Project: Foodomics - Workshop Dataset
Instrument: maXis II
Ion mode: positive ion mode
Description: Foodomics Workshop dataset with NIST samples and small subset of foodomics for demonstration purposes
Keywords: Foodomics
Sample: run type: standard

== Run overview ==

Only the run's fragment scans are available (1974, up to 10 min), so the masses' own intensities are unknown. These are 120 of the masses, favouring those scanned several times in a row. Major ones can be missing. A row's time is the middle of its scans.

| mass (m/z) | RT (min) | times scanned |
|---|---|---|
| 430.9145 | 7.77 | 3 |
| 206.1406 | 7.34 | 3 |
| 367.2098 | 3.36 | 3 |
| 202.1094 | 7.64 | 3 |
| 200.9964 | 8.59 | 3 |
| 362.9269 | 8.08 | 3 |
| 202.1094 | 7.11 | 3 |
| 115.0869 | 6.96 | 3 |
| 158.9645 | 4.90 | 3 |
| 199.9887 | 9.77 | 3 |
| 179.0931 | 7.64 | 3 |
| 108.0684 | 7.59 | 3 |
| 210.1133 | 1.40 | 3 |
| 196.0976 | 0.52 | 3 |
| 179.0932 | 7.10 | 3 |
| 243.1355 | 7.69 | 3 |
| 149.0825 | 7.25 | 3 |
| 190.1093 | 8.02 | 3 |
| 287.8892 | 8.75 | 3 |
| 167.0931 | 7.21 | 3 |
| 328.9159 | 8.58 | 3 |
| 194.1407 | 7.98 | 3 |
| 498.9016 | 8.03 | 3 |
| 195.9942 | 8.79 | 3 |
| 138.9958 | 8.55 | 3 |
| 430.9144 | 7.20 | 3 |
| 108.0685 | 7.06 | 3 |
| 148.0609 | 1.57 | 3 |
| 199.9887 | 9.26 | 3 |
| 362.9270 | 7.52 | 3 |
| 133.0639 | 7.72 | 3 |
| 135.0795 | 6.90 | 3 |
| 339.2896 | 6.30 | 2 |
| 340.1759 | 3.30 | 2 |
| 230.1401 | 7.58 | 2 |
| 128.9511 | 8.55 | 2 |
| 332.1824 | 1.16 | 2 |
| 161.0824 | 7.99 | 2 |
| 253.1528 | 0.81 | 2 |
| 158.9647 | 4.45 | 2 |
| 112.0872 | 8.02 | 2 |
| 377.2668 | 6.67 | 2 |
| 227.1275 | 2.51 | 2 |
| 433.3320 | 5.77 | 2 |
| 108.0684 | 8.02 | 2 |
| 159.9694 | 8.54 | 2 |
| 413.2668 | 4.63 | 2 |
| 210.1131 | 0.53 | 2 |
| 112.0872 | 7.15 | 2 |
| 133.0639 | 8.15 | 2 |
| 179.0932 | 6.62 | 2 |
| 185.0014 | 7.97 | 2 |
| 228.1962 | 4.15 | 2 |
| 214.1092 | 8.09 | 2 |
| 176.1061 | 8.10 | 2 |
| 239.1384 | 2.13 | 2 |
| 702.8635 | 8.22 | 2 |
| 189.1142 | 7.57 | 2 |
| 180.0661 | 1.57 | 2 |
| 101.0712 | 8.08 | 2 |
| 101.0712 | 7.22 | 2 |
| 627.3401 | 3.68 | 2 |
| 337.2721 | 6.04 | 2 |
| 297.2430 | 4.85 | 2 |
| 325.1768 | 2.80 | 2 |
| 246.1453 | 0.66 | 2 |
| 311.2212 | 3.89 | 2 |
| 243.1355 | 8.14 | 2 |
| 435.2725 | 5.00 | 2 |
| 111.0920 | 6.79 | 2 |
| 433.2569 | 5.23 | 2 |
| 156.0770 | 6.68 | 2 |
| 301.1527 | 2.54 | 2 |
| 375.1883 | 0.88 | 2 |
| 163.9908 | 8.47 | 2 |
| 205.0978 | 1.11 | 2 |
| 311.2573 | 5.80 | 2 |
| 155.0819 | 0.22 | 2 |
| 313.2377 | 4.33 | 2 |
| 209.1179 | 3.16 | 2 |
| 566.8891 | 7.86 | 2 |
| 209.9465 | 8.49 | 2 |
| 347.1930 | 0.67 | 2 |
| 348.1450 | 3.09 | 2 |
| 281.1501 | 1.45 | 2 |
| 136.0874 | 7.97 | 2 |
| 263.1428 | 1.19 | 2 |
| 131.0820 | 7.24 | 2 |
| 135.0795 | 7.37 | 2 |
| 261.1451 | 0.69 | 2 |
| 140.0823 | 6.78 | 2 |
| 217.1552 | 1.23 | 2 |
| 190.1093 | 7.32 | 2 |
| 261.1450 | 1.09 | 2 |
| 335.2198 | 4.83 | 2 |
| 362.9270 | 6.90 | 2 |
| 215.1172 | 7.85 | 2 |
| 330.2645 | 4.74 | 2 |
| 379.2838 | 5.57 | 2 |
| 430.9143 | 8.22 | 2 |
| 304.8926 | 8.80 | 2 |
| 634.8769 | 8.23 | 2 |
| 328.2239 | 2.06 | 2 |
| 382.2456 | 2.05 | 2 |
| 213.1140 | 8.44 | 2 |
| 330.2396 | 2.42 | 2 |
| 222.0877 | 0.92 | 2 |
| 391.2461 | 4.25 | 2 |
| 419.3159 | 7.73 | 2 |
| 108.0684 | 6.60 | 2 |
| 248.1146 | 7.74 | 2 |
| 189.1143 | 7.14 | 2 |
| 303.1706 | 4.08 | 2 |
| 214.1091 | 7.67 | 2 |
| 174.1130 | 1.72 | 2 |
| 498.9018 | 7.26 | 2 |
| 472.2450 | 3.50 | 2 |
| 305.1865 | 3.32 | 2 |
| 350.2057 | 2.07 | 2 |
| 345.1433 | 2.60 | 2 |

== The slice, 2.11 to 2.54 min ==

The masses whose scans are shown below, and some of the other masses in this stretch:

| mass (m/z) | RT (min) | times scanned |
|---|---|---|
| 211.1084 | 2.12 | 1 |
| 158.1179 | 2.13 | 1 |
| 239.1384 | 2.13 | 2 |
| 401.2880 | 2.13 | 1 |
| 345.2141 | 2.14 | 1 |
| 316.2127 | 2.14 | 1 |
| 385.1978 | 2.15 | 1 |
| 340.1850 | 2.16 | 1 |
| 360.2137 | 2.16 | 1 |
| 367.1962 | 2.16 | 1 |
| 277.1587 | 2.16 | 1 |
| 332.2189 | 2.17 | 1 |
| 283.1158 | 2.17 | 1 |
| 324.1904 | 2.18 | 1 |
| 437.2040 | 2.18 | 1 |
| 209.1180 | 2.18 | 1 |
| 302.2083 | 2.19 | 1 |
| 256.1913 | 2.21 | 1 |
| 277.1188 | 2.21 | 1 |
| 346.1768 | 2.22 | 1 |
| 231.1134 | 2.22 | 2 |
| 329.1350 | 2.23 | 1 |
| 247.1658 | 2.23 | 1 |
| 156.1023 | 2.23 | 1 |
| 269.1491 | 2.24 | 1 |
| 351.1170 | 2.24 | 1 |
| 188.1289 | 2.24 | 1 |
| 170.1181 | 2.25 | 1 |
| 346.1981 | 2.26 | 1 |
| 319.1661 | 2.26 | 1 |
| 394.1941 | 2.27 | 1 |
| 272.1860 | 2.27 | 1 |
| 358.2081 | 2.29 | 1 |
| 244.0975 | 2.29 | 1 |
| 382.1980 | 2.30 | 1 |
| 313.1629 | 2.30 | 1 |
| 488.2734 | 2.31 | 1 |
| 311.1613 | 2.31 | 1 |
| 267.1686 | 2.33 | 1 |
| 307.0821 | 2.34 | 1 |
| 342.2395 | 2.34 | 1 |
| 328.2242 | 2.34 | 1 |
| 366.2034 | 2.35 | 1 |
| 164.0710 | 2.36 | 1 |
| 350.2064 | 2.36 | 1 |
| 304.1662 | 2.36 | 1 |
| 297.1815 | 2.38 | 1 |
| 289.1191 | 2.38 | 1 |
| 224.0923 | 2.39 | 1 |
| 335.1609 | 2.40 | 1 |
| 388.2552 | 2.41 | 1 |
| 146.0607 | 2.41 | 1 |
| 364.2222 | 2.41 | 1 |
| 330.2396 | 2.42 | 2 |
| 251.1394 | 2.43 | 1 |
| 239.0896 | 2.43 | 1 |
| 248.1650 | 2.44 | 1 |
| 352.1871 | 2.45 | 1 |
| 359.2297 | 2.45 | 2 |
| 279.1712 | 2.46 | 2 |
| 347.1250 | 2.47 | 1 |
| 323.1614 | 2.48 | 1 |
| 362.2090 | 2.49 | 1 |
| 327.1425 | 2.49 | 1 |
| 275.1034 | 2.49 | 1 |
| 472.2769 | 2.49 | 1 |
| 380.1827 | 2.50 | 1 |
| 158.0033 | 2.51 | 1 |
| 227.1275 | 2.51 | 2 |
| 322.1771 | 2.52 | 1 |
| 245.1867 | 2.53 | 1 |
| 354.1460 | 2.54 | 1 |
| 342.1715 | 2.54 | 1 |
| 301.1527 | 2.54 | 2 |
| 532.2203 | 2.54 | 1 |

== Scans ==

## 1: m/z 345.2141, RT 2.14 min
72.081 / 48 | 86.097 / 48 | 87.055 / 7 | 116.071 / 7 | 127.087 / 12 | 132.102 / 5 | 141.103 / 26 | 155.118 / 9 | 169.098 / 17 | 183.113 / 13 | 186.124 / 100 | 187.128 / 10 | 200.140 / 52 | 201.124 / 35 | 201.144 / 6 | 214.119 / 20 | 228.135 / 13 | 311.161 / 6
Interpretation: C15H29N4O5+; most likely C15H28N4O5 as [M+H]+. No structure assigned. (p = 1.00).
Fragment ions:
- 228.135 = C10H18N3O3+
- 214.119 = C9H16N3O3+
- 201.124 = C9H17N2O3+
- 200.140 = C9H18N3O2+
- 186.124 = C8H16N3O2+
- 183.113 = C9H15N2O2+
- 169.098 = C8H13N2O2+
- 155.118 = C8H15N2O+
- 141.103 = C7H13N2O+
- 132.102 = C6H14NO2+
- 127.087 = C6H11N2O+
- 116.071 = C5H10NO2+
- 87.055 = C3H7N2O+
- 86.097 = C5H12N+
- 72.081 = C4H10N+

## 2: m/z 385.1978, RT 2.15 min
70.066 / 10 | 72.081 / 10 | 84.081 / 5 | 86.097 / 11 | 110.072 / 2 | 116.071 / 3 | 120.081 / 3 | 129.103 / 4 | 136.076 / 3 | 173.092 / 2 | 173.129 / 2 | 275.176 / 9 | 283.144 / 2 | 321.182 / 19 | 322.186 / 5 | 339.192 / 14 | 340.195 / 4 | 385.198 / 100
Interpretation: Ion C18H29N2O7+; neutral C18H28N2O7, RDBE 6; structure open.
Fragment ions:
- 385.198 = C18H29N2O7+ precursor
- 339.192 = C17H27N2O5+ (CH2O2 lost)
- 321.182 = C17H25N2O4+ (CH2O2 + H2O lost)
- 283.144 = C17H19N2O2+
- 275.176 = C16H23N2O2+
- 173.129 = C8H17N2O2+
- 173.092 = C7H13N2O3+
- 136.076 = C8H10NO+
- 129.103 = C6H13N2O+
- 120.081 = C8H10N+
- 116.071 = C5H10NO2+
- 86.097 = C5H12N+
- 84.081 = C5H10N+
- 72.081 = C4H10N+
- 70.066 = C4H8N+

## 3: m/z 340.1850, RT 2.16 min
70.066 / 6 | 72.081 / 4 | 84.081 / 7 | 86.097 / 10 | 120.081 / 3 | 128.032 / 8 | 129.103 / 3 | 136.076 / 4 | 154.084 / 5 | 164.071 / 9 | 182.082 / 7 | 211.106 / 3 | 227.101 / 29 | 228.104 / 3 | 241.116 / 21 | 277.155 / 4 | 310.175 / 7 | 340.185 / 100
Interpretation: C14H27N3NaO5+; most likely C14H27N3O5 as [M+Na]+. No structure assigned. (p = 0.93).
Fragment ions:
- 340.185 = C14H27N3NaO5+ precursor
- 310.175 = C13H25N3NaO4+ (CH2O lost)
- 241.116 = C9H18N2NaO4+ (C5H9NO lost)
- 227.101 = C8H16N2NaO4+
- 211.106 = C8H16N2NaO3+
- 182.082 = C9H12NO3+
- 164.071 = C9H10NO2+
- 154.084 = C6H13NNaO2+
- 136.076 = C8H10NO+
- 129.103 = C6H13N2O+
- 128.032 = C3H7NNaO3+
- 120.081 = C8H10N+
- 86.097 = C5H12N+
- 84.081 = C5H10N+
- 72.081 = C4H10N+
- 70.066 = C4H8N+

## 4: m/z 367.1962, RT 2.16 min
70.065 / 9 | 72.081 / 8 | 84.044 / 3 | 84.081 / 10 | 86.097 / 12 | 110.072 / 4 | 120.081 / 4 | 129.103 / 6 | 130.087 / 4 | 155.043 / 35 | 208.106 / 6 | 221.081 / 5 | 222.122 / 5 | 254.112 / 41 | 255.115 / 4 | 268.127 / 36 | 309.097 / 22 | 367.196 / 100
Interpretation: Comes out with scan 1, and together they fit one molecule, C15H28N4O5, as [M+H]+ there and [M+Na]+ here. The ion is then C15H28N4NaO5+.
Fragment ions:
- 367.196 = C15H28N4NaO5+ precursor
- 268.127 = C10H19N3NaO4+ (C5H9NO lost)
- 254.112 = C9H17N3NaO4+
- 222.122 = C9H17N3NaO2+
- 221.081 = C12H13O4+
- 208.106 = C8H15N3NaO2+
- 155.043 = C4H8N2NaO3+
- 130.087 = C6H12NO2+
- 129.103 = C6H13N2O+
- 120.081 = C8H10N+
- 110.072 = C5H8N3+
- 86.097 = C5H12N+
- 84.081 = C5H10N+
- 84.044 = C4H6NO+
- 72.081 = C4H10N+
- 70.065 = C4H8N+

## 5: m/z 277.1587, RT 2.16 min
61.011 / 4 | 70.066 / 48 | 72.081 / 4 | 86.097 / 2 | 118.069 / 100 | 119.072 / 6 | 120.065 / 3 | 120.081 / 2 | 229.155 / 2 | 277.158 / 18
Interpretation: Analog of Met-Leu (CSCCC(N)C(=O)NC(CC(C)C)C(=O)O); mass difference +14.0157, +CH2. So [M+H]+ of C12H24N2O3S. Likely change: one more CH2 (methylated form or homolog).
Fragment ions:
- 277.158 = C12H25N2O3S+ precursor
- 229.155 = C11H21N2O3+ (CH4S lost)
- 120.081 = C8H10N+
- 118.069 = C5H12NS+
- 86.097 = C5H12N+
- 70.066 = C4H8N+
- 61.011 = C2H5S+

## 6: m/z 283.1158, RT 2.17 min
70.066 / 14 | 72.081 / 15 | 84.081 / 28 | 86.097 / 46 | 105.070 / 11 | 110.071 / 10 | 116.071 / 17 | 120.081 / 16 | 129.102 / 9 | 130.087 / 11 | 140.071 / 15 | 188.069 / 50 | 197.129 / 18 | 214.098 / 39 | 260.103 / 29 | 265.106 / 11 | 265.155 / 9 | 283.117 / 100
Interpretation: Precursor loses H2O to 265.106. Low-mass fragments fit 140.071 C7H10NO2+, 130.087 C6H12NO2+, 129.102 C6H13N2O+, 120.081 C8H10N+, 116.071 C5H10NO2+, 110.071 C5H8N3+, 105.070 C8H9+, 86.097 C5H12N+, 84.081 C5H10N+, 72.081 C4H10N+, 70.066 C4H8N+.

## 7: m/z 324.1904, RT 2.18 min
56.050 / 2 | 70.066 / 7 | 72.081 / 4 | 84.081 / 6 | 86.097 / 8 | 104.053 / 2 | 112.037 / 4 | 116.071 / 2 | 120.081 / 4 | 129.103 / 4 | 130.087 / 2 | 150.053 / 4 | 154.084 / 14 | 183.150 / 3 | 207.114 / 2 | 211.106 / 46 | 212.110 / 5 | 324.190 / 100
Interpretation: C14H27N3NaO4+; most likely C14H27N3O4 as [M+Na]+. No structure assigned. (p = 0.93).
Fragment ions:
- 324.190 = C14H27N3NaO4+ precursor
- 211.106 = C8H16N2NaO3+
- 207.114 = C11H15N2O2+
- 183.150 = C10H19N2O+
- 154.084 = C6H13NNaO2+
- 150.053 = C6H9NNaO2+
- 130.087 = C6H12NO2+
- 129.103 = C6H13N2O+
- 120.081 = C8H10N+
- 116.071 = C5H10NO2+
- 112.037 = C3H7NNaO2+
- 86.097 = C5H12N+
- 84.081 = C5H10N+
- 72.081 = C4H10N+
- 70.066 = C4H8N+
- 56.050 = C3H6N+

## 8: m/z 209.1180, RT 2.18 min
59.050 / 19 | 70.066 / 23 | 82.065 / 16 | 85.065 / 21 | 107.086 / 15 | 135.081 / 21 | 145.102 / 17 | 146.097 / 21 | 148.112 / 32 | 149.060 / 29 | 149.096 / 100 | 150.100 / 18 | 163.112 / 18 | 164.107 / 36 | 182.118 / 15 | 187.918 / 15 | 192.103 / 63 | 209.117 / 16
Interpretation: Precursor loses CH2O2 to 163.112, C2H4O2 to 149.096, CH2O2 + H2O to 145.102. Low-mass fragments fit 164.107 C10H14NO+, 163.112 C11H15O+, 149.096 C10H13O+, 148.112 C10H14N+, 146.097 C10H12N+, 145.102 C11H13+, 135.081 C9H11O+, 107.086 C8H11+, 85.065 C5H9O+, 70.066 C4H8N+, 59.050 C3H7O+.

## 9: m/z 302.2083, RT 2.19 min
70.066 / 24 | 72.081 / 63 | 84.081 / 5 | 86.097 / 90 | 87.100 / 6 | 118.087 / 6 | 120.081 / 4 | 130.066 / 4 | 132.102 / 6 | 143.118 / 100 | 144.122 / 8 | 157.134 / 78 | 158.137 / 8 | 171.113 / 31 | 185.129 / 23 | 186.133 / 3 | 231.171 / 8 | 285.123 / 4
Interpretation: Comes out with scan 7, and the two masses fit one molecule, C14H27N3O4, as [M+Na]+ there and [M+H]+ here. The ion is then C14H28N3O4+.
Fragment ions:
- 231.171 = C11H23N2O3+ (C3H5NO lost)
- 185.129 = C9H17N2O2+
- 171.113 = C8H15N2O2+
- 157.134 = C8H17N2O+
- 143.118 = C7H15N2O+
- 132.102 = C6H14NO2+
- 130.066 = C9H8N+
- 118.087 = C5H12NO2+
- 86.097 = C5H12N+
- 84.081 = C5H10N+
- 72.081 = C4H10N+
- 70.066 = C4H8N+

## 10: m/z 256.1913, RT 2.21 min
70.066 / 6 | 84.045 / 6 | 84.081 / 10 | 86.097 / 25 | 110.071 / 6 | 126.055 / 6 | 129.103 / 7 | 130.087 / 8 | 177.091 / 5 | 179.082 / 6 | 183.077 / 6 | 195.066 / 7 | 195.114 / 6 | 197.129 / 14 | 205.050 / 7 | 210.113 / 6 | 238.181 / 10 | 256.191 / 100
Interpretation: C14H26NO3+; most likely C14H25NO3 as [M+H]+. No structure assigned. (p = 0.73).
Fragment ions:
- 256.191 = C14H26NO3+ precursor
- 238.181 = C14H24NO2+ (H2O lost)
- 130.087 = C6H12NO2+
- 126.055 = C6H8NO2+
- 86.097 = C5H12N+
- 84.081 = C5H10N+
- 84.045 = C4H6NO+
- 70.066 = C4H8N+
Possible structures for C14H25NO3 [M+H]+ (probability):
- C=C(C)C(=O)C(CC(C)C)NC(=O)OC(C)(C)C (0.07)
- (2,2-dimethyl-5-oxohexyl) piperidine-1-carboxylate, CC(=O)CCC(C)(C)COC(=O)N1CCCCC1 (0.03)
- other (0.90)

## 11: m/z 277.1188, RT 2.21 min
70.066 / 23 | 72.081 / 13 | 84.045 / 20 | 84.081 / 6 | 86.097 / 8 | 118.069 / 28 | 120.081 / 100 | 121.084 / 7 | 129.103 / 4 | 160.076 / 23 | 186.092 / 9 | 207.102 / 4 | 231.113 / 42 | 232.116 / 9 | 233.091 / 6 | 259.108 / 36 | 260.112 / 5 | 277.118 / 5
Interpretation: Tentatively 3-(5-benzyl-3,6-dioxopiperazin-2-yl)propanoic acid, O=C(O)CCC1NC(=O)C(Cc2ccccc2)NC1=O or a related isomer (C14H16N2O4, [M+H]+). (p = 0.64).
Fragment ions:
- 277.118 = C14H17N2O4+ precursor
- 259.108 = C14H15N2O3+ (H2O lost)
- 231.113 = C13H15N2O2+ (CH2O2 lost)
- 207.102 = C12H15O3+ (C2H2N2O lost)
- 186.092 = C12H12NO+ (C2H5NO3 lost)
- 160.076 = C10H10NO+
- 129.103 = C6H13N2O+
- 120.081 = C8H10N+
- 86.097 = C5H12N+
- 84.081 = C5H10N+
- 84.045 = C4H6NO+
- 72.081 = C4H10N+
- 70.066 = C4H8N+

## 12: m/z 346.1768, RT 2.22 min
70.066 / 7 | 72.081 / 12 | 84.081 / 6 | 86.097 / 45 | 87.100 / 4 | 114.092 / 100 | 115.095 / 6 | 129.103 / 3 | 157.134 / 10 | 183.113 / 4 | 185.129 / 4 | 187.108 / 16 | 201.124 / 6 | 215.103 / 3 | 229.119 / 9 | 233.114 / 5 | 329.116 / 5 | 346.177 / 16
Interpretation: Ion formula C18H24N3O4+; adduct and structure open. (p = 0.92).
Fragment ions:
- 346.177 = C18H24N3O4+ precursor
- 229.119 = C10H17N2O4+
- 201.124 = C9H17N2O3+
- 187.108 = C8H15N2O3+
- 185.129 = C9H17N2O2+
- 183.113 = C9H15N2O2+
- 157.134 = C8H17N2O+
- 114.092 = C6H12NO+
- 86.097 = C5H12N+
- 84.081 = C5H10N+
- 72.081 = C4H10N+
- 70.066 = C4H8N+

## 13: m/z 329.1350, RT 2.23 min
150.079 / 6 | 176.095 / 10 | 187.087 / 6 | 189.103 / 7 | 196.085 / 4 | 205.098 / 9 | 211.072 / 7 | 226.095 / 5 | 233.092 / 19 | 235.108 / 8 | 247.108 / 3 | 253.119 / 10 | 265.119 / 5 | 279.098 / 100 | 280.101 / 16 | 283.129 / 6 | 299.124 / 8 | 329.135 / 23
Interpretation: C14H21N2O7+; most likely C14H20N2O7 as [M+H]+. No structure assigned. (p = 0.96).
Fragment ions:
- 329.135 = C14H21N2O7+ precursor
- 299.124 = C13H19N2O6+ (CH2O lost)
- 283.129 = C13H19N2O5+ (CH2O2 lost)
- 279.098 = C13H15N2O5+
- 265.119 = C13H17N2O4+ (CH2O2 + H2O lost)
- 253.119 = C12H17N2O4+ (C2H4O3 lost)
- 235.108 = C12H15N2O3+ (C2H6O4 lost)
- 233.092 = C12H13N2O3+
- 211.072 = C9H11N2O4+
- 205.098 = C11H13N2O2+
- 189.103 = C11H13N2O+
- 187.087 = C11H11N2O+
- 176.095 = C10H12N2O+•
Possible structures for C14H20N2O7 [M+H]+ (probability):
- CC=C(NC1=C(OC)C(=NCC(=O)O)CC(O)(CO)C1)C(=O)O (0.21)
- COC1=C(NC(C(=O)O)C(C)O)C=C(CO)CC1=NCC(=O)O (in silico) (0.07)
- other (0.72)

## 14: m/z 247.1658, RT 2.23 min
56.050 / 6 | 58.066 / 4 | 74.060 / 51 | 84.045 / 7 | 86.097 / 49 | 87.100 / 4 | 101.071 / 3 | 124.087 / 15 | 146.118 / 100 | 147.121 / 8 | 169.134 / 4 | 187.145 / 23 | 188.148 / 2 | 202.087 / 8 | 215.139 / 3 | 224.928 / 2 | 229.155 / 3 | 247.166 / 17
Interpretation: Level 3: related to the [M+H]+ ion of Thr-Ile, CCC(C)C(NC(=O)C(N)C(C)O)C(=O)O, with +CH2 (+14.0157 Da). That gives C11H22N2O4 ([M+H]+). Most simply one more CH2 (methylated form or homolog), position undetermined. The scaffold is a hypothesis.
Fragment ions:
- 247.166 = C11H23N2O4+ precursor
- 229.155 = C11H21N2O3+ (H2O lost)
- 215.139 = C10H19N2O3+ (CH4O lost)
- 187.145 = C9H19N2O2+ (C2H4O2 lost)
- 169.134 = C9H17N2O+ (C2H6O3 lost)
- 146.118 = C7H16NO2+
- 101.071 = C4H9N2O+
- 86.097 = C5H12N+
- 84.045 = C4H6NO+
- 74.060 = C3H8NO+
- 58.066 = C3H8N+
- 56.050 = C3H6N+

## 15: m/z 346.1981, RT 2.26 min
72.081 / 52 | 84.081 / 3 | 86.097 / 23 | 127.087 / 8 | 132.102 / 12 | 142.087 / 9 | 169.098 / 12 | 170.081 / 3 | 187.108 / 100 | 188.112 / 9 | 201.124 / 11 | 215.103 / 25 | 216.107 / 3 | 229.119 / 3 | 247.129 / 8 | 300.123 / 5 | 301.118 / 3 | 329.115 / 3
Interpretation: C15H28N3O6+; most likely C15H27N3O6 as [M+H]+. No structure assigned. (p = 0.98).
Fragment ions:
- 247.129 = C10H19N2O5+ (C5H9NO lost)
- 215.103 = C9H15N2O4+
- 201.124 = C9H17N2O3+
- 187.108 = C8H15N2O3+
- 169.098 = C8H13N2O2+
- 142.087 = C7H12NO2+
- 132.102 = C6H14NO2+
- 127.087 = C6H11N2O+
- 86.097 = C5H12N+
- 72.081 = C4H10N+
Possible structures for C15H27N3O6 [M+H]+ (probability):
- Val-Asp-Ile, CCC(C)C(NC(=O)C(CC(=O)O)NC(=O)C(N)C(C)C)C(=O)O (0.09)
- Val-Asp-Leu, CC(C)CC(NC(=O)C(CC(=O)O)NC(=O)C(N)C(C)C)C(=O)O (0.07)
- other (0.84)

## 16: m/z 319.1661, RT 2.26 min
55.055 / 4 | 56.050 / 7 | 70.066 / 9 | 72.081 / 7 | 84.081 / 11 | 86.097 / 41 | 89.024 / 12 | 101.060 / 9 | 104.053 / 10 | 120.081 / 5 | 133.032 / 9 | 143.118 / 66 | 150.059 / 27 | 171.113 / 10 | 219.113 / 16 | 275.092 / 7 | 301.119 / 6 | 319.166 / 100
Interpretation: Best ion formula, uncertain: C17H23N2O4+. The call may need more than this one scan. (p = 0.77).
Fragment ions:
- 319.166 = C17H23N2O4+ precursor
- 219.113 = C12H15N2O2+
- 171.113 = C8H15N2O2+
- 143.118 = C7H15N2O+
- 120.081 = C8H10N+
- 101.060 = C5H9O2+
- 89.024 = C3H5O3+
- 86.097 = C5H12N+
- 84.081 = C5H10N+
- 72.081 = C4H10N+
- 70.066 = C4H8N+
- 56.050 = C3H6N+
- 55.055 = C4H7+

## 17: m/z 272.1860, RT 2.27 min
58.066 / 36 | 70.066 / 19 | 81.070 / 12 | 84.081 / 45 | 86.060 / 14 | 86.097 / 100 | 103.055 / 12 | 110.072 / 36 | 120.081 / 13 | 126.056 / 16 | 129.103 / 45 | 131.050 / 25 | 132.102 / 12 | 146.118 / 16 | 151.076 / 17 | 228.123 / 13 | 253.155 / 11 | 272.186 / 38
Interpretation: Best ion formula, uncertain: C14H26NO4+. The call may need more than this one scan. (p = 0.60).
Fragment ions:
- 272.186 = C14H26NO4+ precursor
- 228.123 = C11H18NO4+ (C3H8 lost)
- 146.118 = C7H16NO2+
- 132.102 = C6H14NO2+
- 131.050 = C9H7O+
- 126.056 = C6H8NO2+
- 120.081 = C8H10N+
- 103.055 = C8H7+
- 86.097 = C5H12N+
- 86.060 = C4H8NO+
- 84.081 = C5H10N+
- 81.070 = C6H9+
- 70.066 = C4H8N+
- 58.066 = C3H8N+
Possible structures for C14H25NO4 [M+H]+ (probability):
- CC1(C)CC(OC(=O)CCCC(=O)O)CC(C)(C)N1 (0.18)
- COC(=O)CCC(=O)OC1CC(C)(C)NC(C)(C)C1 (0.12)
- CC(CC(=O)OC1CC(C)(C)NC(C)(C)C1)C(=O)O (0.03)
- other (0.67)

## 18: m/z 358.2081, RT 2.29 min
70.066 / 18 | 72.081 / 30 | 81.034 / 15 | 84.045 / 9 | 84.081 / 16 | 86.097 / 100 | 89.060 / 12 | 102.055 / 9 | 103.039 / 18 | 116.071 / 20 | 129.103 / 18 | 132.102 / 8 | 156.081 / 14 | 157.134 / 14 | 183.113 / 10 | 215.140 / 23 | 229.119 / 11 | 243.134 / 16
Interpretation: Candidate ion formulas, none certain: C15H28N5O5+ 0.28. Low-mass fragments fit 157.134 C8H17N2O+, 156.081 C11H10N+, 132.102 C6H14NO2+, 129.103 C6H13N2O+, 116.071 C5H10NO2+, 103.039 C4H7O3+, 102.055 C4H8NO2+, 89.060 C4H9O2+, 86.097 C5H12N+, 84.081 C5H10N+, 84.045 C4H6NO+, 81.034 C5H5O+, 72.081 C4H10N+, 70.066 C4H8N+.

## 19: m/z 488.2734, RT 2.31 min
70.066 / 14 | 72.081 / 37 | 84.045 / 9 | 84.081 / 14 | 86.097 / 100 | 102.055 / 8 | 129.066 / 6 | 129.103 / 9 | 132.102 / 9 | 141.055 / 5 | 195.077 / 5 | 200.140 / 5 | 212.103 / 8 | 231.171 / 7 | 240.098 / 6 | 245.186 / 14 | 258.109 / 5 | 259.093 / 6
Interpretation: C21H38N5O8+; most likely C21H37N5O8 as [M+H]+. No structure assigned. (p = 0.92).
Fragment ions:
- 259.093 = C10H15N2O6+
- 258.109 = C10H16N3O5+
- 245.186 = C12H25N2O3+
- 240.098 = C10H14N3O4+
- 231.171 = C11H23N2O3+
- 212.103 = C9H14N3O3+
- 200.140 = C9H18N3O2+
- 195.077 = C9H11N2O3+
- 141.055 = C7H9O3+
- 132.102 = C6H14NO2+
- 129.103 = C6H13N2O+
- 129.066 = C5H9N2O2+
- 102.055 = C4H8NO2+
- 86.097 = C5H12N+
- 84.081 = C5H10N+
- 84.045 = C4H6NO+
- 72.081 = C4H10N+
- 70.066 = C4H8N+

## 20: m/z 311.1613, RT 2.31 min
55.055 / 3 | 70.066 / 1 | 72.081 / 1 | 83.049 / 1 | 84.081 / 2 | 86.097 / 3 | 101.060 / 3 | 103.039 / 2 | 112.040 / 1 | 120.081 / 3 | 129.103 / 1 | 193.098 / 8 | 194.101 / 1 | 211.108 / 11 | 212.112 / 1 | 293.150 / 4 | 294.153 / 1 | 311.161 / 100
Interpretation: Best ion formula, uncertain: C15H23N2O5+. (p = 0.68).
Fragment ions:
- 311.161 = C15H23N2O5+ precursor
- 293.150 = C15H21N2O4+ (H2O lost)
- 211.108 = C10H15N2O3+
- 193.098 = C10H13N2O2+
- 129.103 = C6H13N2O+
- 120.081 = C8H10N+
- 112.040 = C5H6NO2+
- 103.039 = C4H7O3+
- 101.060 = C5H9O2+
- 86.097 = C5H12N+
- 84.081 = C5H10N+
- 83.049 = C5H7O+
- 72.081 = C4H10N+
- 70.066 = C4H8N+
- 55.055 = C4H7+
Possible structures for C15H22N2O5 [M+H]+ (probability):
- 5-[[3-(4-carboxybutoxy)-2-pyridinyl]amino]pentanoic acid, O=C(O)CCCCNc1ncccc1OCCCCC(=O)O (0.31)
- O=C(O)CCCCN(CCCCC(=O)O)c1ncccc1O (in silico) (0.03)
- other (0.66)

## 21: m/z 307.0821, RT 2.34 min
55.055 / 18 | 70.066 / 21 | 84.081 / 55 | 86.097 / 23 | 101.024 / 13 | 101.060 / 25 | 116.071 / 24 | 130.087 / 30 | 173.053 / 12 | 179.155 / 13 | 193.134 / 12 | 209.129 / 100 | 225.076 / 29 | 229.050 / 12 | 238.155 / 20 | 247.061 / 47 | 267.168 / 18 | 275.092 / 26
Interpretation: Candidate ion formulas, none certain: C12H17N2NaO4P+ 0.25. Precursor loses C2H4O2 to 247.061. Low-mass fragments fit 130.087 C6H12NO2+, 116.071 C5H10NO2+, 101.060 C5H9O2+, 101.024 C4H5O3+, 86.097 C5H12N+, 84.081 C5H10N+, 70.066 C4H8N+, 55.055 C4H7+.

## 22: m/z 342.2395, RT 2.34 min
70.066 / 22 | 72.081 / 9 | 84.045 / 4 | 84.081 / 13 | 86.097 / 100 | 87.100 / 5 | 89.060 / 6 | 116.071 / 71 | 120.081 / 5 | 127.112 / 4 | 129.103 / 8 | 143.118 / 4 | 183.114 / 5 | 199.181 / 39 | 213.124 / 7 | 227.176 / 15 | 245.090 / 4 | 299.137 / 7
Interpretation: Tentatively Ile-Ile-Pro, CCC(C)C(N)C(=O)NC(C(=O)N1CCCC1C(=O)O)C(C)CC or a related isomer (C17H31N3O4, [M+H]+). (p = 0.52). Likely class: Carboxylic acids and derivatives.
Fragment ions:
- 227.176 = C12H23N2O2+
- 213.124 = C10H17N2O3+
- 199.181 = C11H23N2O+
- 183.114 = C9H15N2O2+
- 143.118 = C7H15N2O+
- 129.103 = C6H13N2O+
- 127.112 = C8H15O+
- 120.081 = C8H10N+
- 116.071 = C5H10NO2+
- 86.097 = C5H12N+
- 84.081 = C5H10N+
- 84.045 = C4H6NO+
- 72.081 = C4H10N+
- 70.066 = C4H8N+
Possible structures for C17H31N3O4 [M+H]+ (probability):
- Ile-Ile-Pro, CCC(C)C(N)C(=O)NC(C(=O)N1CCCC1C(=O)O)C(C)CC (0.25)
- Ile-Leu-Pro, CCC(C)C(N)C(=O)NC(CC(C)C)C(=O)N1CCCC1C(=O)O (0.08)
- Leu-Ile-Pro, CCC(C)C(NC(=O)C(N)CC(C)C)C(=O)N1CCCC1C(=O)O (0.05)
- Leu-Leu-Pro, CC(C)CC(N)C(=O)NC(CC(C)C)C(=O)N1CCCC1C(=O)O (0.05)
- other (0.57)

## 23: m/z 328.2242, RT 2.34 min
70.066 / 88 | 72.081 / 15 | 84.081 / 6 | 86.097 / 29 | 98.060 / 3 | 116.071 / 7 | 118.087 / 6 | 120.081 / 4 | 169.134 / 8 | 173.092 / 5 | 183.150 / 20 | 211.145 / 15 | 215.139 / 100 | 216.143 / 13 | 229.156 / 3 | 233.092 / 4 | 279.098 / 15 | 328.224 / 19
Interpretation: C16H30N3O4+; most likely C16H29N3O4 as [M+H]+. No structure assigned. (p = 0.99).
Fragment ions:
- 328.224 = C16H30N3O4+ precursor
- 215.139 = C10H19N2O3+
- 211.145 = C11H19N2O2+
- 183.150 = C10H19N2O+
- 173.092 = C7H13N2O3+
- 169.134 = C9H17N2O+
- 118.087 = C5H12NO2+
- 116.071 = C5H10NO2+
- 86.097 = C5H12N+
- 84.081 = C5H10N+
- 72.081 = C4H10N+
- 70.066 = C4H8N+
Possible structures for C16H29N3O4 [M+H]+ (probability):
- Ile-Pro-Val, CCC(C)C(N)C(=O)N1CCCC1C(=O)NC(C(=O)O)C(C)C (0.28)
- Leu-Pro-Val, CC(C)CC(N)C(=O)N1CCCC1C(=O)NC(C(=O)O)C(C)C (0.10)
- CCC(C)C(NC(=O)C1CCCN1C(=O)C(N)C(C)C)C(=O)O (0.03)
- other (0.59)

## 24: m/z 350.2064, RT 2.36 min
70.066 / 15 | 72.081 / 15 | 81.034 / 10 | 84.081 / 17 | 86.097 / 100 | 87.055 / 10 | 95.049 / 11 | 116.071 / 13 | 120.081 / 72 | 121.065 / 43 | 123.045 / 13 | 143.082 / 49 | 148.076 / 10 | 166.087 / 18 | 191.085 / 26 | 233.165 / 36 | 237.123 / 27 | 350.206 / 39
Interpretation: Appears at about the same time as scan 23, and the two masses fit one molecule, C16H29N3O4, as [M+H]+ there and [M+Na]+ here. Tentatively CCC(C)C(NC(=O)C1CCCN1C(=O)C(N)C(C)C)C(=O)O or a related isomer (C16H29N3O4, [M+Na]+). Another ion of the same compound would help confirm this. (p = 0.52).
Fragment ions:
- 350.206 = C16H29N3NaO4+ precursor
- 237.123 = C12H17N2O3+
- 233.165 = C14H21N2O+
- 191.085 = C15H11+
- 166.087 = C9H12NO2+
- 148.076 = C9H10NO+
- 143.082 = C6H11N2O2+
- 123.045 = C7H7O2+
- 121.065 = C8H9O+
- 120.081 = C8H10N+
- 116.071 = C5H10NO2+
- 95.049 = C6H7O+
- 87.055 = C3H7N2O+
- 86.097 = C5H12N+
- 84.081 = C5H10N+
- 81.034 = C5H5O+
- 72.081 = C4H10N+
- 70.066 = C4H8N+

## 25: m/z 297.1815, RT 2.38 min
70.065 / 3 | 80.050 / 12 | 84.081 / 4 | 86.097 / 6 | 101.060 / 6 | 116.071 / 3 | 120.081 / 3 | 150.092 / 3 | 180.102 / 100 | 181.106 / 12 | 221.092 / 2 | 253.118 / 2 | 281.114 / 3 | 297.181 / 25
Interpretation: Ion formula C15H25N2O4+; adduct and structure open. Another ion of the same compound would help confirm this. (p = 0.93).
Fragment ions:
- 297.181 = C15H25N2O4+ precursor
- 180.102 = C10H14NO2+
- 101.060 = C5H9O2+
- 86.097 = C5H12N+
- 80.050 = C5H6N+

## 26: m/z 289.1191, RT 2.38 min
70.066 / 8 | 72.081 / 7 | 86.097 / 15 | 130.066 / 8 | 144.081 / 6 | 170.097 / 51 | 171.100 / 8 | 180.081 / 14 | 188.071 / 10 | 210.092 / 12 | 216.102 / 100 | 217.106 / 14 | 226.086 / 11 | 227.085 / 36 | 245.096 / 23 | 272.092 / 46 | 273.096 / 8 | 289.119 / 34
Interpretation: C15H17N2O4+; most likely C15H16N2O4 as [M+H]+. No structure assigned. (p = 0.97). Likely class: Harmala alkaloids.
Fragment ions:
- 289.119 = C15H17N2O4+ precursor
- 272.092 = C15H14NO4+ (NH3 lost)
- 226.086 = C14H12NO2+ (CH5NO2 lost)
- 216.102 = C13H14NO2+ (C2H3NO2 lost)
- 210.092 = C14H12NO+ (CH5NO3 lost)
- 188.071 = C11H10NO2+
- 180.081 = C13H10N+
- 170.097 = C12H12N+
- 144.081 = C10H10N+
- 130.066 = C9H8N+
- 86.097 = C5H12N+
- 72.081 = C4H10N+
- 70.066 = C4H8N+
Possible structures for C15H16N2O4 [M+H]+ (probability):
- O=C(O)CCC1NC(C(=O)O)Cc2c1[nH]c1ccccc21 (0.50)
- O=C(O)CCC1(C(=O)O)NCCc2c1[nH]c1ccccc21 (0.05)
- other (0.45)

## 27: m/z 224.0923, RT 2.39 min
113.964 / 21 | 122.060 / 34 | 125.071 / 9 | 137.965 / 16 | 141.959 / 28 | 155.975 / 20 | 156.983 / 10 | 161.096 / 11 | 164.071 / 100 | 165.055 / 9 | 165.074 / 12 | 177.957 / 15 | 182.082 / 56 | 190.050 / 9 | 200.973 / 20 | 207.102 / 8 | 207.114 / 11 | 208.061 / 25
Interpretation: Best ion formula, uncertain: C11H14NO4+. The call may need more than this one scan. (p = 0.66).
Fragment ions:
- 208.061 = C10H10NO4+ (CH4 lost)
- 190.050 = C10H8NO3+
- 182.082 = C9H12NO3+ (C2H2O lost)
- 165.055 = C9H9O3+ (C2H5NO lost)
- 164.071 = C9H10NO2+ (C2H4O2 lost)
- 122.060 = C7H8NO+

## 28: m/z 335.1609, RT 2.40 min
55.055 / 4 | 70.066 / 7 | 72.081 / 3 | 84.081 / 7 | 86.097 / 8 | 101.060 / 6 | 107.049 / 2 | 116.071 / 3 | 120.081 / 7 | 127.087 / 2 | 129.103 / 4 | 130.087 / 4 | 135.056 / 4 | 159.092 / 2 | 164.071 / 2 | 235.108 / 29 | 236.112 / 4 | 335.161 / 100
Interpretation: Best ion formula, uncertain: C17H23N2O5+. Another ion of the same compound would help confirm this. (p = 0.54).
Fragment ions:
- 335.161 = C17H23N2O5+ precursor
- 235.108 = C12H15N2O3+
- 164.071 = C9H10NO2+
- 159.092 = C10H11N2+
- 135.056 = C7H7N2O+
- 130.087 = C6H12NO2+
- 129.103 = C6H13N2O+
- 127.087 = C6H11N2O+
- 120.081 = C8H10N+
- 116.071 = C5H10NO2+
- 107.049 = C7H7O+
- 101.060 = C5H9O2+
- 86.097 = C5H12N+
- 84.081 = C5H10N+
- 72.081 = C4H10N+
- 70.066 = C4H8N+
- 55.055 = C4H7+

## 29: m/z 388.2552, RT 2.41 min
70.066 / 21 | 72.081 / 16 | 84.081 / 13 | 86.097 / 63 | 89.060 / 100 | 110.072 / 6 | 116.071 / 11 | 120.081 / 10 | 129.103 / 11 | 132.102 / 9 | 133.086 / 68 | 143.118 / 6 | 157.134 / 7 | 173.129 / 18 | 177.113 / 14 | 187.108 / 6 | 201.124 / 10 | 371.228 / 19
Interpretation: Ion formula C16H38NO9+; adduct and structure open. This scan alone may not settle the call. (p = 0.94).
Fragment ions:
- 371.228 = C16H35O9+ (NH3 lost)
- 177.113 = C8H17O4+
- 133.086 = C6H13O3+
- 89.060 = C4H9O2+

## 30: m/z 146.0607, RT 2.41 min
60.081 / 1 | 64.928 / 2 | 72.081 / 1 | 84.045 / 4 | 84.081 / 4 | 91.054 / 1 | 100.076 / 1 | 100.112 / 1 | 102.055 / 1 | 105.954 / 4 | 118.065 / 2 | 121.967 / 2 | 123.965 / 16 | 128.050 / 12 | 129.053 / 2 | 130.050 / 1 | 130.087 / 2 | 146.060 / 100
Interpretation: Ion formula C9H8NO+; adduct and structure open.

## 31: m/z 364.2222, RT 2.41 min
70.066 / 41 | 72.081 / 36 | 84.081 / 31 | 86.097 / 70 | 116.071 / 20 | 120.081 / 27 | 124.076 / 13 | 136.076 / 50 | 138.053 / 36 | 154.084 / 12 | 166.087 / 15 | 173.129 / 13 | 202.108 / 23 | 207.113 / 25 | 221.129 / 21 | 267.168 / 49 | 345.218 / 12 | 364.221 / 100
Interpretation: Appears at about the same time as scan 22, and the two masses fit one molecule, C17H31N3O4, as [M+H]+ there and [M+Na]+ here. The ion is then C17H31N3NaO4+.
Fragment ions:
- 364.221 = C17H31N3NaO4+ precursor
- 267.168 = C12H24N2NaO3+ (C5H7NO lost)
- 221.129 = C12H17N2O2+
- 207.113 = C11H15N2O2+
- 202.108 = C9H16NO4+
- 173.129 = C8H17N2O2+
- 166.087 = C9H12NO2+
- 154.084 = C6H13NNaO2+
- 138.053 = C5H9NNaO2+
- 136.076 = C8H10NO+
- 124.076 = C7H10NO+
- 120.081 = C8H10N+
- 116.071 = C5H10NO2+
- 86.097 = C5H12N+
- 84.081 = C5H10N+
- 72.081 = C4H10N+
- 70.066 = C4H8N+

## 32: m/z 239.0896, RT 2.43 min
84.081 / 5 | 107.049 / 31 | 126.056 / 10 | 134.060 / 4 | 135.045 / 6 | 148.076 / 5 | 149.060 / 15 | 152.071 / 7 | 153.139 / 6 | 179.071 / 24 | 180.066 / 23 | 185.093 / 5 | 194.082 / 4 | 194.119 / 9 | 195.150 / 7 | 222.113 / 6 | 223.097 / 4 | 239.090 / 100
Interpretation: Low-mass fragments fit 84.081 C5H10N+.

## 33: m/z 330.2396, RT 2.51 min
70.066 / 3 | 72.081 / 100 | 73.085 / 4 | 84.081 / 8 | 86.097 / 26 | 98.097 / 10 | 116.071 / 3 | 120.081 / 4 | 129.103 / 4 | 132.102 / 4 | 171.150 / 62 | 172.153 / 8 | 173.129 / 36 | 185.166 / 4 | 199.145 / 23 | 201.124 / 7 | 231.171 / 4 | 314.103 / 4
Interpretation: C16H32N3O4+; most likely C16H31N3O4 as [M+H]+. No structure assigned. (p = 0.95).
Fragment ions:
- 201.124 = C9H17N2O3+
- 199.145 = C10H19N2O2+
- 173.129 = C8H17N2O2+
- 171.150 = C9H19N2O+
- 98.097 = C6H12N+
- 86.097 = C5H12N+
- 84.081 = C5H10N+
- 72.081 = C4H10N+
Possible structures for C16H31N3O4 [M+H]+ (probability):
- Val-Val-Leu, CC(C)CC(NC(=O)C(NC(=O)C(N)C(C)C)C(C)C)C(=O)O (0.29)
- Val-Val-Ile, CCC(C)C(NC(=O)C(NC(=O)C(N)C(C)C)C(C)C)C(=O)O (0.18)
- other (0.53)

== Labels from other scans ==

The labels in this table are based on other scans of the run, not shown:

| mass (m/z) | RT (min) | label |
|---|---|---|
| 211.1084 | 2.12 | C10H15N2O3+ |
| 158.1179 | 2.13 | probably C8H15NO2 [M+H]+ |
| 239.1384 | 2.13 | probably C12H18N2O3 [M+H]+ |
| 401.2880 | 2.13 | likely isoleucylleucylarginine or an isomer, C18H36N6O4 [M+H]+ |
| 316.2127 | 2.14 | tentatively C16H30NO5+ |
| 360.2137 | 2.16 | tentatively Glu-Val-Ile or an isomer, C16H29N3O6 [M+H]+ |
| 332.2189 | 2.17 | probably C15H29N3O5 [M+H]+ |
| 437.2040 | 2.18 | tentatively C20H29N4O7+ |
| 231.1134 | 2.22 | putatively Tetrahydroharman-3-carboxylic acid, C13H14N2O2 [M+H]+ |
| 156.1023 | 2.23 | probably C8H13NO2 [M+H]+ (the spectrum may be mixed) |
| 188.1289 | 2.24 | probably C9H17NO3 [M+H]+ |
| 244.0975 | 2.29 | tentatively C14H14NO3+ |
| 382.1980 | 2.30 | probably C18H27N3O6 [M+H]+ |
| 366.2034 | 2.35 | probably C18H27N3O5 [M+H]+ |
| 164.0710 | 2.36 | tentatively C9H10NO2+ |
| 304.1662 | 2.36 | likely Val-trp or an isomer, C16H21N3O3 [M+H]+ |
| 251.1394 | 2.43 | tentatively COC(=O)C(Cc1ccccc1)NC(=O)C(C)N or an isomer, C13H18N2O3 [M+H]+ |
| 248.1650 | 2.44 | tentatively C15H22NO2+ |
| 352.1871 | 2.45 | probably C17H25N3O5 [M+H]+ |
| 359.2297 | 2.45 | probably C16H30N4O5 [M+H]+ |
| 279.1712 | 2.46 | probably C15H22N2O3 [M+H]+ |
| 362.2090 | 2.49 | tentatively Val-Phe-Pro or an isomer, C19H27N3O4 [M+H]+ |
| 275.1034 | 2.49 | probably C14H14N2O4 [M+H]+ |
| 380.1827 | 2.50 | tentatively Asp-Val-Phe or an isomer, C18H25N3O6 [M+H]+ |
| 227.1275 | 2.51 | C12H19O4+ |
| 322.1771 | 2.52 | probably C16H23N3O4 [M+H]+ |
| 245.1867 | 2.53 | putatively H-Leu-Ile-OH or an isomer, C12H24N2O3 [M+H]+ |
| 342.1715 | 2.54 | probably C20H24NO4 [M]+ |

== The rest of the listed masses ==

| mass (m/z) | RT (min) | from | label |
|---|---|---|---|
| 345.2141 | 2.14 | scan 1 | probably C15H28N4O5 [M+H]+ |
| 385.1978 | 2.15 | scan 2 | C18H29N2O7+ |
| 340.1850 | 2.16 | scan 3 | probably C14H27N3O5 [M+Na]+ |
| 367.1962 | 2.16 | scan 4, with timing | probably [M+Na]+ of the molecule that gives 345.2141 (C15H28N4O5) |
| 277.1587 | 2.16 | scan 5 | probably C12H24N2O3S [M+H]+ |
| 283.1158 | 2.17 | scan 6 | unlabelled |
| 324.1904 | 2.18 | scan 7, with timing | probably [M+Na]+ of the molecule that gives 302.2083 (C14H27N3O4) |
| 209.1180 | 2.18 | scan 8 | unlabelled |
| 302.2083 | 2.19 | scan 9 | probably C14H27N3O4 [M+H]+ |
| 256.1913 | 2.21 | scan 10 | probably C14H25NO3 [M+H]+ |
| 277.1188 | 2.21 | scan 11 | tentatively 3-(5-benzyl-3,6-dioxopiperazin-2-yl)propanoic acid or an isomer, C14H16N2O4 [M+H]+ |
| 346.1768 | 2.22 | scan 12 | C18H24N3O4+ |
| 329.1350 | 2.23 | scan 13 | probably C14H20N2O7 [M+H]+ |
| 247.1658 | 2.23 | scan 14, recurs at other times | probably C11H22N2O4 [M+H]+ (perhaps background, or a peak's tail) |
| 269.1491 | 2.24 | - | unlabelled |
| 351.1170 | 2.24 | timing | probably [M+Na]+ of the molecule that gives 329.1350 (C14H20N2O7) |
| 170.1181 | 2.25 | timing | probably [M+H-H2O]+ of the molecule that gives 188.1289 (C9H17NO3) |
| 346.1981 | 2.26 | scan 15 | probably C15H27N3O6 [M+H]+ |
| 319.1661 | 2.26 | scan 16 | tentatively C17H23N2O4+ |
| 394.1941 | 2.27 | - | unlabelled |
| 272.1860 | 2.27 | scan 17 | tentatively C14H26NO4+ |
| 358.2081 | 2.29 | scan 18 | unlabelled |
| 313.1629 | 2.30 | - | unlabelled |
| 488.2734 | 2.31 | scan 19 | probably C21H37N5O8 [M+H]+ |
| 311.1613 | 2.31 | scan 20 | tentatively C15H23N2O5+ |
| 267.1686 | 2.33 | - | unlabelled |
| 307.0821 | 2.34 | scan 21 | unlabelled |
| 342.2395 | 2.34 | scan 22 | tentatively Ile-Ile-Pro or an isomer, C17H31N3O4 [M+H]+ |
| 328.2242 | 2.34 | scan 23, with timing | probably [M+H]+ of the molecule that gives 350.2064 (tentatively CCC(C)C(NC(=O)C1CCCN1C(=O)C(N)C(C)C)C(=O)O or an isomer) |
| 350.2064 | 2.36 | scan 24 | tentatively CCC(C)C(NC(=O)C1CCCN1C(=O)C(N)C(C)C)C(=O)O or an isomer, C16H29N3O4 [M+Na]+ |
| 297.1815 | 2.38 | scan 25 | probably C15H25N2O4+ |
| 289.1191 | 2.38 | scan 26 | probably C15H16N2O4 [M+H]+ |
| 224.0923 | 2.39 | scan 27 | tentatively C11H14NO4+ |
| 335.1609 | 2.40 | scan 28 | tentatively C17H23N2O5+ |
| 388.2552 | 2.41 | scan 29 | probably C16H38NO9+ |
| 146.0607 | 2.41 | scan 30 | probably C9H8NO+ |
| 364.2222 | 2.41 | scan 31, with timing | probably [M+Na]+ of the molecule that gives 342.2395 (tentatively Ile-Ile-Pro or an isomer) |
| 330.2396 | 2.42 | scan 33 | probably C16H31N3O4 [M+H]+ |
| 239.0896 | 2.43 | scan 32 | unlabelled |
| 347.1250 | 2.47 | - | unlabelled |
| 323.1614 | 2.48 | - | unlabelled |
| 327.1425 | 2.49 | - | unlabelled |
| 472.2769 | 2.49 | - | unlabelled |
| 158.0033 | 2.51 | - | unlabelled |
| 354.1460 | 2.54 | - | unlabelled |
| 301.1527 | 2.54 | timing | probably [M+Na]+ of the molecule that gives 279.1712 (C15H22N2O3) |
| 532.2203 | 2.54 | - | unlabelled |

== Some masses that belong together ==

- At 2.14 min, 2 masses probably come from one molecule, C15H28N4O5: 345.2141 [M+H]+ and 367.1962 [M+Na]+.
- At 2.19 min, 2 masses probably come from one molecule, C14H27N3O4: 302.2083 [M+H]+ and 324.1904 [M+Na]+.
- At 2.23 min, 2 masses probably come from one molecule, C14H20N2O7: 329.1350 [M+H]+ and 351.1170 [M+Na]+.
- At 2.24 min, 2 masses probably come from one molecule, C9H17NO3: 188.1289 [M+H]+ and 170.1181 [M+H-H2O]+.
- At 2.34 min, 2 masses probably come from one molecule, tentatively Ile-Ile-Pro or an isomer (C17H31N3O4): 342.2395 [M+H]+ and 364.2222 [M+Na]+.
- At 2.36 min, 2 masses probably come from one molecule, tentatively CCC(C)C(NC(=O)C1CCCN1C(=O)C(N)C(C)C)C(=O)O or an isomer (C16H29N3O4): 350.2064 [M+Na]+ and 328.2242 [M+H]+.
- At 2.46 min, 2 masses probably come from one molecule, C15H22N2O3: 279.1712 [M+H]+ and 301.1527 [M+Na]+.